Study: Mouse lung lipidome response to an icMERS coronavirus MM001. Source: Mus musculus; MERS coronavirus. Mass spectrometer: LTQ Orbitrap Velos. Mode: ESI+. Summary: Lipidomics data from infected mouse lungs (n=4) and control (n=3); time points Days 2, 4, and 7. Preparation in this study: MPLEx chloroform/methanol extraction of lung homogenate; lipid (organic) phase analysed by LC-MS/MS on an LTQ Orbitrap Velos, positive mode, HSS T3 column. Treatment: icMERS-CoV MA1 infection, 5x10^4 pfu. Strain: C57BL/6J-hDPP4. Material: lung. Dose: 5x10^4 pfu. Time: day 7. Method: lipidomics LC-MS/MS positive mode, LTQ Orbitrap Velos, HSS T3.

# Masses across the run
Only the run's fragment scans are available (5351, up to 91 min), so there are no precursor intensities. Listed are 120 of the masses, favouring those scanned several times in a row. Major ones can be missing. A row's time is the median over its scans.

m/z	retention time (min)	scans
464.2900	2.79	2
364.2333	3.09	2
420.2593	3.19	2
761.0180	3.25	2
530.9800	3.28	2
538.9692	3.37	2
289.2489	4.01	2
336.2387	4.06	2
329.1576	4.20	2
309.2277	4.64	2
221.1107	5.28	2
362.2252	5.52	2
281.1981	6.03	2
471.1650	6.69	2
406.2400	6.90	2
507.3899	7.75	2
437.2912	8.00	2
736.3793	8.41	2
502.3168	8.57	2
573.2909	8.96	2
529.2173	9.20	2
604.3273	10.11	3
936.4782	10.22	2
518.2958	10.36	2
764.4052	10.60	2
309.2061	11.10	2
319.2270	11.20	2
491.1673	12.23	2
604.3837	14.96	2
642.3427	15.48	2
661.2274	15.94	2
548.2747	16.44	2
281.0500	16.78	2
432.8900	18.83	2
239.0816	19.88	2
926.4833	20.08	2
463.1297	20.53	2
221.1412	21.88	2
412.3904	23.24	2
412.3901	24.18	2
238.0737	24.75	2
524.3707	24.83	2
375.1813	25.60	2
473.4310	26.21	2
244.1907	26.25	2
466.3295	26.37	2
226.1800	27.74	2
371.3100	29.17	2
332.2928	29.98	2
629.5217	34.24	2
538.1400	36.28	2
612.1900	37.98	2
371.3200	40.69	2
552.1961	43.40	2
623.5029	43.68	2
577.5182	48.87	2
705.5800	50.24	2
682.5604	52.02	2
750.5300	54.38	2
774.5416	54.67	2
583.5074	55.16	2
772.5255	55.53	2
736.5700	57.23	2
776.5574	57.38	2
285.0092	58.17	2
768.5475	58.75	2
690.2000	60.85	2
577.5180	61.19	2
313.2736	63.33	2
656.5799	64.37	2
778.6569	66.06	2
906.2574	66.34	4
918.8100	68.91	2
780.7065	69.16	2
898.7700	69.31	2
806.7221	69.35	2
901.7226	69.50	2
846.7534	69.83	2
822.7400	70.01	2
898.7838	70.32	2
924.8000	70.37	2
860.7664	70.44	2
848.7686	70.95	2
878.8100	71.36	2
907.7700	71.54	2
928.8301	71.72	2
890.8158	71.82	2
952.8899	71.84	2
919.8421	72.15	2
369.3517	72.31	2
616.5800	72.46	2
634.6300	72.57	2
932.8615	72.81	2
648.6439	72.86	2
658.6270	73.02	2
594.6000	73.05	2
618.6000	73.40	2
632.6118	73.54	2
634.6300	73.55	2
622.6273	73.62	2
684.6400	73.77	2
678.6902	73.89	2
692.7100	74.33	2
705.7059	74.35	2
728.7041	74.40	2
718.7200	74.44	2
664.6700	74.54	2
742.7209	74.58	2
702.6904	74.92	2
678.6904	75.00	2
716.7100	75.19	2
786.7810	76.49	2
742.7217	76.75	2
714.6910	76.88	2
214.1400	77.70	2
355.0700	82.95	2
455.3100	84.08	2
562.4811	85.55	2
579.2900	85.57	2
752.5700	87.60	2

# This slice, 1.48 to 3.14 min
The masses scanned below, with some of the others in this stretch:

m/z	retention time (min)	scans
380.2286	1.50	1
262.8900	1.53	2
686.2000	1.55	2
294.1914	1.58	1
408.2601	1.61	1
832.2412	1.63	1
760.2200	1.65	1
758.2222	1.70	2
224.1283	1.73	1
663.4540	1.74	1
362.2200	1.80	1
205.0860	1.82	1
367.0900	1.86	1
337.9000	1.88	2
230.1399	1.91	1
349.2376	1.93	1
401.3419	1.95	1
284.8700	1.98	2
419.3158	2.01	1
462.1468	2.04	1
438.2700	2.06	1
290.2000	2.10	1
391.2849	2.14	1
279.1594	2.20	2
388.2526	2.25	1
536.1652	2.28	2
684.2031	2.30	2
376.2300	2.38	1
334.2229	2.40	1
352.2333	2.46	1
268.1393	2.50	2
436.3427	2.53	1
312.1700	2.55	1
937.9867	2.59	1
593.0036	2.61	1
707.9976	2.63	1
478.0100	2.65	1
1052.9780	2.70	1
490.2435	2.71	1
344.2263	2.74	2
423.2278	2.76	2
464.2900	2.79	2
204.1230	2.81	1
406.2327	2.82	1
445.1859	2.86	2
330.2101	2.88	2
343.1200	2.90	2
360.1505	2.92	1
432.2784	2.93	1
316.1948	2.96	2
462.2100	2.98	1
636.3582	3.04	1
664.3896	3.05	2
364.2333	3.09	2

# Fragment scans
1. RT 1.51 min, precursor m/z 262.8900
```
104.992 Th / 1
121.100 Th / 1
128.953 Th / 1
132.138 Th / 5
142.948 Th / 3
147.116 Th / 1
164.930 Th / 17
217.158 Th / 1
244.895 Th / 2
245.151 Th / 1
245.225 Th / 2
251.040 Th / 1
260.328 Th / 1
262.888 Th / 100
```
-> Reads as inorganic or metal-containing ion. Estimated probability 0.80.

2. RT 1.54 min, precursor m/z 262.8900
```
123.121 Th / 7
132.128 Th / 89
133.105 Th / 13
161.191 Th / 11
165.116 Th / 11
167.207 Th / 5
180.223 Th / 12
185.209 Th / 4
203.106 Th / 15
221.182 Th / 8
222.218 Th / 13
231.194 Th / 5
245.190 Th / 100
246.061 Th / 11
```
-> Reads as inorganic or metal-containing ion. A better scan would help confirm this. Estimated probability 0.78.

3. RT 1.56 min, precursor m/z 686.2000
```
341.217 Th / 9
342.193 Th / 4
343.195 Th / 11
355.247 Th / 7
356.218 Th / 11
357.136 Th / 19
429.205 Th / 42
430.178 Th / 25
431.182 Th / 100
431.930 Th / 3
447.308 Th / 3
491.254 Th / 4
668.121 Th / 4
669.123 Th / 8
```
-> Reads as siloxane background ion. A better scan would help confirm this. Estimated probability 0.93.

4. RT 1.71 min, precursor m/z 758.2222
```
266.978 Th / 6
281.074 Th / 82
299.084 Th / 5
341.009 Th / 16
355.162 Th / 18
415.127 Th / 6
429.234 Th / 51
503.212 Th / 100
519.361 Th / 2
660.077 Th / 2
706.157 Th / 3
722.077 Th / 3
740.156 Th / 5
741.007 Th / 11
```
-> Reads as siloxane background ion. A better scan would help confirm this. Estimated probability 0.93.

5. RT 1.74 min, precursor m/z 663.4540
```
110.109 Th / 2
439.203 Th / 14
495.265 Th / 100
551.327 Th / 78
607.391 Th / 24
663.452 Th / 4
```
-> Likely Tris(2,4-di-tert-butylphenyl)phosphate, CC(C)(C)c1ccc(OP(=O)(Oc2ccc(C(C)(C)C)cc2C(C)(C)C)Oc2ccc(C(C)(C)C)cc2C(C)(C)C)c(C(C)(C)C)c1 (C42H63O4P, [M+H]+). Estimated probability 0.80. Class: Organic phosphoric acids and derivatives.
Peak formulas, by exact mass:
- 439.203 C26H32O4P+
- 495.265 C30H40O4P+
- 551.327 C34H48O4P+
- 607.391 C38H56O4P+ (C4H8 lost)
- 663.452 C42H64O4P+ precursor
Structure candidates for C42H63O4P [M+H]+, most likely first:
- Tris(2,4-di-tert-butylphenyl)phosphate, CC(C)(C)c1ccc(OP(=O)(Oc2ccc(C(C)(C)C)cc2C(C)(C)C)Oc2ccc(C(C)(C)C)cc2C(C)(C)C)c(C(C)(C)C)c1 80%
- tris(3,5-ditert-butylphenyl) phosphate, CC(C)(C)c1cc(OP(=O)(Oc2cc(C(C)(C)C)cc(C(C)(C)C)c2)Oc2cc(C(C)(C)C)cc(C(C)(C)C)c2)cc(C(C)(C)C)c1 4%
- other 16%

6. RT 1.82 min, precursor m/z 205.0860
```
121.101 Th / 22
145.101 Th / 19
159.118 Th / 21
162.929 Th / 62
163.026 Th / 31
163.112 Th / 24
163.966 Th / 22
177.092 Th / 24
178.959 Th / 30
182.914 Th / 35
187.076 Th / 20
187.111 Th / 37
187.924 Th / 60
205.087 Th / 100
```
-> Best ion formula, uncertain: C12H13O3+. The call may need more than this one scan.

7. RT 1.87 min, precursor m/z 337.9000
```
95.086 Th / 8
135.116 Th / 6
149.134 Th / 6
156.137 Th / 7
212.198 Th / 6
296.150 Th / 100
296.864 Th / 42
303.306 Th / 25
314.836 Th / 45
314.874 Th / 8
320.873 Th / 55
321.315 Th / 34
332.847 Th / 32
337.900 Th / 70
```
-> Precursor loses NH3 to 320.873. By mass alone: 135.116 C10H15+, 95.086 C7H11+. Formula: undetermined. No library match.

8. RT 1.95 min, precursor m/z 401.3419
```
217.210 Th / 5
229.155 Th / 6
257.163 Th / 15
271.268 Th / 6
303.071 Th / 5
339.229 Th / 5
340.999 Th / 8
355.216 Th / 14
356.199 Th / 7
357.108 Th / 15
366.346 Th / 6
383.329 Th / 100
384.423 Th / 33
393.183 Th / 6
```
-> Best ion formula, uncertain: C27H45O2+. Estimated probability 0.61. Class: Steroids and steroid derivatives.
Peak formulas, by exact mass:
- 383.329 C27H43O+ (H2O lost)
Structure candidates for C27H44O2 [M+H]+, most likely first:
- CC(C)CCCC(C)C1CCC2C3=C(CCC21C)C1(C)CCC(O)CC1CC3=O 16%
- cholesta-5,7-dien-3beta,4beta-diol, CC(C)CCCC(C)C1CCC2C3=CC=C4C(O)C(O)CCC4(C)C3CCC21C 10%
- CC(C)CCCC(C)C1CCC2=C3C(=O)CC4CC(O)CCC4(C)C3CCC21C 8%
- CC(C)CCCC(C)C1CCC2C3=C(C(=O)CC21C)C1(C)CCC(O)CC1CC3 7%
- Colestolone, CC(C)CCCC(C)C1CC(=O)C2=C3CCC4CC(O)CCC4(C)C3CCC21C 4%
- other 55%

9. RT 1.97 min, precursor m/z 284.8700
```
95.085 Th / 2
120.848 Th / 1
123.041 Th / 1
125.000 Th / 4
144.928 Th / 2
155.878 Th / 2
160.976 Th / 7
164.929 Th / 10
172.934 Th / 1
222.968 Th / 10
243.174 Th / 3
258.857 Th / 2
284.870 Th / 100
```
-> Reads as inorganic or metal-containing ion. Estimated probability 0.80.

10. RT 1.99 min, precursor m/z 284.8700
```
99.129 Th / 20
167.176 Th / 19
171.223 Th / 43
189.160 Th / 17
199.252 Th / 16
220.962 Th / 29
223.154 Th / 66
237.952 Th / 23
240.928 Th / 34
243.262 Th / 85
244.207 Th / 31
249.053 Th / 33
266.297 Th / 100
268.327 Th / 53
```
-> Reads as inorganic or metal-containing ion. A better scan would help confirm this. Estimated probability 0.78.

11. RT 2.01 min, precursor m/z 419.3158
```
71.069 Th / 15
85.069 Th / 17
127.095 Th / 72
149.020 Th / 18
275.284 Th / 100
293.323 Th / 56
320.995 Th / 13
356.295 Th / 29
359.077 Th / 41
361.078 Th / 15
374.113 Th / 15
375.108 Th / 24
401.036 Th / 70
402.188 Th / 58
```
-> Best ion formula, uncertain: C26H43O4+. Much of the strong signal is not assigned to this ion.

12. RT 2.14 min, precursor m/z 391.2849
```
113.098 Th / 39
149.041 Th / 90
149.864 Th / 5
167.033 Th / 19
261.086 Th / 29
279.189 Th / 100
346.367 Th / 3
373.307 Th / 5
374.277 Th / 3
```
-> Reads as siloxane background ion. A better scan would help confirm this. Estimated probability 0.93.

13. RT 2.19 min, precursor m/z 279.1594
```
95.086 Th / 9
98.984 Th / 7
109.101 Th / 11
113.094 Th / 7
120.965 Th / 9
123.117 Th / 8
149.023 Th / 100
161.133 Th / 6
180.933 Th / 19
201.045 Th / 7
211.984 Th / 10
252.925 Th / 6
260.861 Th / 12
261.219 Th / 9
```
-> C16H23O4+; most likely C16H22O4 as [M+H]+. No structure assigned. Estimated probability 0.86. Class: Benzene and substituted derivatives.
Peak formulas, by exact mass:
- 95.086 C7H11+
- 109.101 C8H13+
- 123.117 C9H15+
- 149.023 C8H5O3+
- 161.133 C12H17+
Structure candidates for C16H22O4 [M+H]+, most likely first:
- Dibutyl phthalate, CCCCOC(=O)c1ccccc1C(=O)OCCCC 13%
- other 87%

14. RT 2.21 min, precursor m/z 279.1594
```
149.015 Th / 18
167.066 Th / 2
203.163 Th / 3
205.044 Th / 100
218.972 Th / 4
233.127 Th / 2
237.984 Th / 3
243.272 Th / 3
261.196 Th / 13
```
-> Composition C16H23O4+; not identified further. A better scan would help confirm this. Much of the strong signal is not assigned to this ion.

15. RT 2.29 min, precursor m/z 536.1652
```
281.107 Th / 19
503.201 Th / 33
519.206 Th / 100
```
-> Reads as siloxane background ion. A better scan would help confirm this. Estimated probability 0.93.

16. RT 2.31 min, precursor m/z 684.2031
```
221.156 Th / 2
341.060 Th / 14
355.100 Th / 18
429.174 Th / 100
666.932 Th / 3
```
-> Reads as siloxane background ion. A better scan would help confirm this. Estimated probability 0.93.

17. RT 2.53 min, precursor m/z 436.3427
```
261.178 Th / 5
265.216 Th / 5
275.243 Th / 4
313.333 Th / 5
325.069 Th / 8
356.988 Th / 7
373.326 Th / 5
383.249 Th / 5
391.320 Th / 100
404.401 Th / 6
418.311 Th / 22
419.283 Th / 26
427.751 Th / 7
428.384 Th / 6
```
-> Precursor loses CH3NO to 391.320. Formula candidates: C26H46NO4+, score 0.11. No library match.

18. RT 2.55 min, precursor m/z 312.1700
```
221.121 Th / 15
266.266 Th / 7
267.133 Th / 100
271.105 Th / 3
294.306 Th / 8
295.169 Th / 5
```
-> Best ion formula, uncertain: C18H22N3O2+. Much of the strong signal is not assigned to this ion.

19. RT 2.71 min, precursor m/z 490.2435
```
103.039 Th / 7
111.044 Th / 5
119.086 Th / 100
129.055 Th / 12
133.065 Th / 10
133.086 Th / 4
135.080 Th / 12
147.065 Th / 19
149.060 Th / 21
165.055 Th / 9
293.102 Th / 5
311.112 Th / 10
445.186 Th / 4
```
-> By mass alone: 119.086 C9H11+, 103.039 C4H7O3+. Formula candidates: C26H36NO8+, score 0.46. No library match.

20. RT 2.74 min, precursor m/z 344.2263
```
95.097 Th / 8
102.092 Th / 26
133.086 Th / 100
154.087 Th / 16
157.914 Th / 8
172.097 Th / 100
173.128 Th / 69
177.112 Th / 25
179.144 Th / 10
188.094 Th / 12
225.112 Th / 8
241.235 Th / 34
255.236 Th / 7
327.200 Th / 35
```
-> Precursor loses NH3 to 327.200. By mass alone: 102.092 C5H12NO+. Formula: undetermined. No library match.

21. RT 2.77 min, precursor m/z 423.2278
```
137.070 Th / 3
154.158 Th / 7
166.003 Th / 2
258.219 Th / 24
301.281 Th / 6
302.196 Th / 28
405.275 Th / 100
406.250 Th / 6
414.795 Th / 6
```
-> Composition C25H31N2O4+; not identified further. A better scan would help confirm this. Much of the strong signal is not assigned to this ion.

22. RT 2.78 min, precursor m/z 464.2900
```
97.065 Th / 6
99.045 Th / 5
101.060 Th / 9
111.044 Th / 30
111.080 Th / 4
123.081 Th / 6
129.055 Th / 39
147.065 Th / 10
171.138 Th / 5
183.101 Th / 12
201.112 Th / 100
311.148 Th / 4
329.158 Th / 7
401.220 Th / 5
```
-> By mass alone: 123.081 C8H11O+, 99.045 C5H7O2+. Formula candidates: C28H38N3O3+, score 0.40. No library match.

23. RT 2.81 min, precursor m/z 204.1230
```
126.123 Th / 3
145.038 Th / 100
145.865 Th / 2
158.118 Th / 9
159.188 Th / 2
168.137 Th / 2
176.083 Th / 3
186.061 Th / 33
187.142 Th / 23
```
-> Composition C9H18NO4+; not identified further.

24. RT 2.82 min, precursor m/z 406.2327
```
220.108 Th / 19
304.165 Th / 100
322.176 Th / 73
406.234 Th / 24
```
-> Formula candidates: C21H32N3O5+, score 0.59. If right, neutral C21H31N3O5, [M+H]+. Under C21H32N3O5+: fragments: 322.176 C16H24N3O4+, 304.165 C16H22N3O3+, 220.108 C11H14N3O2+. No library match.

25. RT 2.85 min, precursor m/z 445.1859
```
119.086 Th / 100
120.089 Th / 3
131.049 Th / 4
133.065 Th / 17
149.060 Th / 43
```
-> C24H29O8+; most likely C24H28O8 as [M+H]+. No structure assigned. Estimated probability 0.74.
Peak formulas, by exact mass:
- 119.086 C9H11+
- 133.065 C9H9O+
- 149.060 C9H9O2+

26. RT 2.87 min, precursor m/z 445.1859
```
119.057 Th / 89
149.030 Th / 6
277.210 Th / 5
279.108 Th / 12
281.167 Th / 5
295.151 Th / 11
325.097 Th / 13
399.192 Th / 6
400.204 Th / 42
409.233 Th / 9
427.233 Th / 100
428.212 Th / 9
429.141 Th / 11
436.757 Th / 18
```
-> Composition C24H29O8+; not identified further. A better scan would help confirm this. Much of the strong signal is not assigned to this ion.

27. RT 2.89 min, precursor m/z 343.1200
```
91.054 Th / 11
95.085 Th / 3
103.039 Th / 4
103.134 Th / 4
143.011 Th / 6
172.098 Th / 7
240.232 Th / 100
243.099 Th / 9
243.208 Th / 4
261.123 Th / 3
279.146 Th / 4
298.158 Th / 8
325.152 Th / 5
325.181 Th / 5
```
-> By mass alone: 172.098 C8H14NO3+, 91.054 C7H7+. Formula: undetermined. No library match.

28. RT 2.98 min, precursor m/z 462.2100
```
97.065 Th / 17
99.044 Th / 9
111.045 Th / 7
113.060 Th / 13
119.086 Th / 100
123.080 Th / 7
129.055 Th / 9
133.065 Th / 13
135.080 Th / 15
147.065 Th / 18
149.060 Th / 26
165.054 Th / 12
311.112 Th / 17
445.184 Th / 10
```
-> Best ion formula, uncertain: C24H32NO8+. Estimated probability 0.59.
Peak formulas, by exact mass:
- 97.065 C6H9O+
- 99.044 C5H7O2+
- 111.045 C6H7O2+
- 113.060 C6H9O2+
- 119.086 C9H11+
- 123.080 C8H11O+
- 129.055 C6H9O3+
- 133.065 C9H9O+
- 135.080 C9H11O+
- 147.065 C6H11O4+
- 149.060 C9H9O2+
- 165.054 C9H9O3+
- 311.112 C15H19O7+
- 445.184 C24H29O8+ (NH3 lost)

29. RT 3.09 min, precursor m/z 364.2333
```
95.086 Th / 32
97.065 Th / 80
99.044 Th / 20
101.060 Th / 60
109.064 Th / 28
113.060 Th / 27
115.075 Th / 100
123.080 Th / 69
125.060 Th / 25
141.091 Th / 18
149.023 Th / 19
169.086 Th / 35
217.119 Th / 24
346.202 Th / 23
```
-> C17H34NO7+; most likely C17H30O7 as [M+NH4]+. No structure assigned. Estimated probability 0.73.
Peak formulas, by exact mass:
- 95.086 C7H11+
- 97.065 C6H9O+
- 99.044 C5H7O2+
- 101.060 C5H9O2+
- 109.064 C7H9O+
- 113.060 C6H9O2+
- 115.075 C6H11O2+
- 123.080 C8H11O+
- 125.060 C7H9O2+
- 141.091 C8H13O2+
- 149.023 C8H5O3+
- 169.086 C9H13O3+

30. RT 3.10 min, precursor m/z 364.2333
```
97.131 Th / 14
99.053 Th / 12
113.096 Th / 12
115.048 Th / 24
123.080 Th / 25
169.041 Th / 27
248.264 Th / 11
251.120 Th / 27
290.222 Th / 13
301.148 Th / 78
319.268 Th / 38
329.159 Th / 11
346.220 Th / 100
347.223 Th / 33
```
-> Composition C17H34NO7+; not identified further. A better scan would help confirm this. Much of the strong signal is not assigned to this ion.

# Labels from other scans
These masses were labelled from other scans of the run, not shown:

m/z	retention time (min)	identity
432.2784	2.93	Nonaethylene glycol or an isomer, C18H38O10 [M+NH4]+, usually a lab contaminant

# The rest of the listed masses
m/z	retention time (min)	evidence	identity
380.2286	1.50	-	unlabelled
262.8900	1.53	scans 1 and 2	probably an inorganic or metal-containing ion
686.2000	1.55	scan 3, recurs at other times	probably a siloxane background ion (perhaps background, or a peak's tail)
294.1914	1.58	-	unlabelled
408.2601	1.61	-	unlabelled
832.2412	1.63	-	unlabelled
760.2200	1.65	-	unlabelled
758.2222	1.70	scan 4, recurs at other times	probably a siloxane background ion (perhaps background, or a peak's tail)
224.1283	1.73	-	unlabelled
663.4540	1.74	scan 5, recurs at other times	likely Tris(2,4-di-tert-butylphenyl)phosphate, C42H63O4P [M+H]+, usually a lab contaminant (perhaps background, or a peak's tail)
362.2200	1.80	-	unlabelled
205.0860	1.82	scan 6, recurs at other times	tentatively C12H13O3+ (perhaps background, or a peak's tail)
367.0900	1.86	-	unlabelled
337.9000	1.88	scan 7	unlabelled
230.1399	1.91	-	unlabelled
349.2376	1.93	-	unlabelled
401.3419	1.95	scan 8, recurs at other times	tentatively C27H45O2+ (perhaps background, or a peak's tail)
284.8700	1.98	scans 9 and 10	probably an inorganic or metal-containing ion
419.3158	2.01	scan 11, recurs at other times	tentatively C26H43O4+ (the spectrum may be mixed) (perhaps background, or a peak's tail)
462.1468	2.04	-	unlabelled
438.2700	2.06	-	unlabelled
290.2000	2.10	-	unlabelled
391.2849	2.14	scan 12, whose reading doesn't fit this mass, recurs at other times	unlabelled (perhaps background, or a peak's tail)
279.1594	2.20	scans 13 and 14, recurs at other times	probably C16H22O4 [M+H]+ (perhaps background, or a peak's tail)
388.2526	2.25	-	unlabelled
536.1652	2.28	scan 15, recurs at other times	probably a siloxane background ion (perhaps background, or a peak's tail)
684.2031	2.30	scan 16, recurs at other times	probably a siloxane background ion (perhaps background, or a peak's tail)
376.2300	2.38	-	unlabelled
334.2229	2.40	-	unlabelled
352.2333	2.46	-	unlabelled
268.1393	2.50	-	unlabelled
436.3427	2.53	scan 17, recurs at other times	unlabelled (perhaps background, or a peak's tail)
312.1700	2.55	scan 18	tentatively C18H22N3O2+ (the spectrum may be mixed)
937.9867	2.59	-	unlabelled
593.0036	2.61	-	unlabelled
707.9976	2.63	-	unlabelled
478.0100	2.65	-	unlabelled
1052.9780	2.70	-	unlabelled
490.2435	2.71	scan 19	unlabelled
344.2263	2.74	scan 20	unlabelled
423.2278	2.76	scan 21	probably C25H31N2O4+ (the spectrum may be mixed)
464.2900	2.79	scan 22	unlabelled
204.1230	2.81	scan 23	probably C9H18NO4+
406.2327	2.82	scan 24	unlabelled
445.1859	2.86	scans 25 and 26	probably C24H28O8 [M+H]+
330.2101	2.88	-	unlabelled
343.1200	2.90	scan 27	unlabelled
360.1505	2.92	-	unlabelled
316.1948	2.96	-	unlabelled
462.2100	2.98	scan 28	tentatively C24H32NO8+
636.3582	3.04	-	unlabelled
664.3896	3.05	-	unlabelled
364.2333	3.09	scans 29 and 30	probably C17H30O7 [M+NH4]+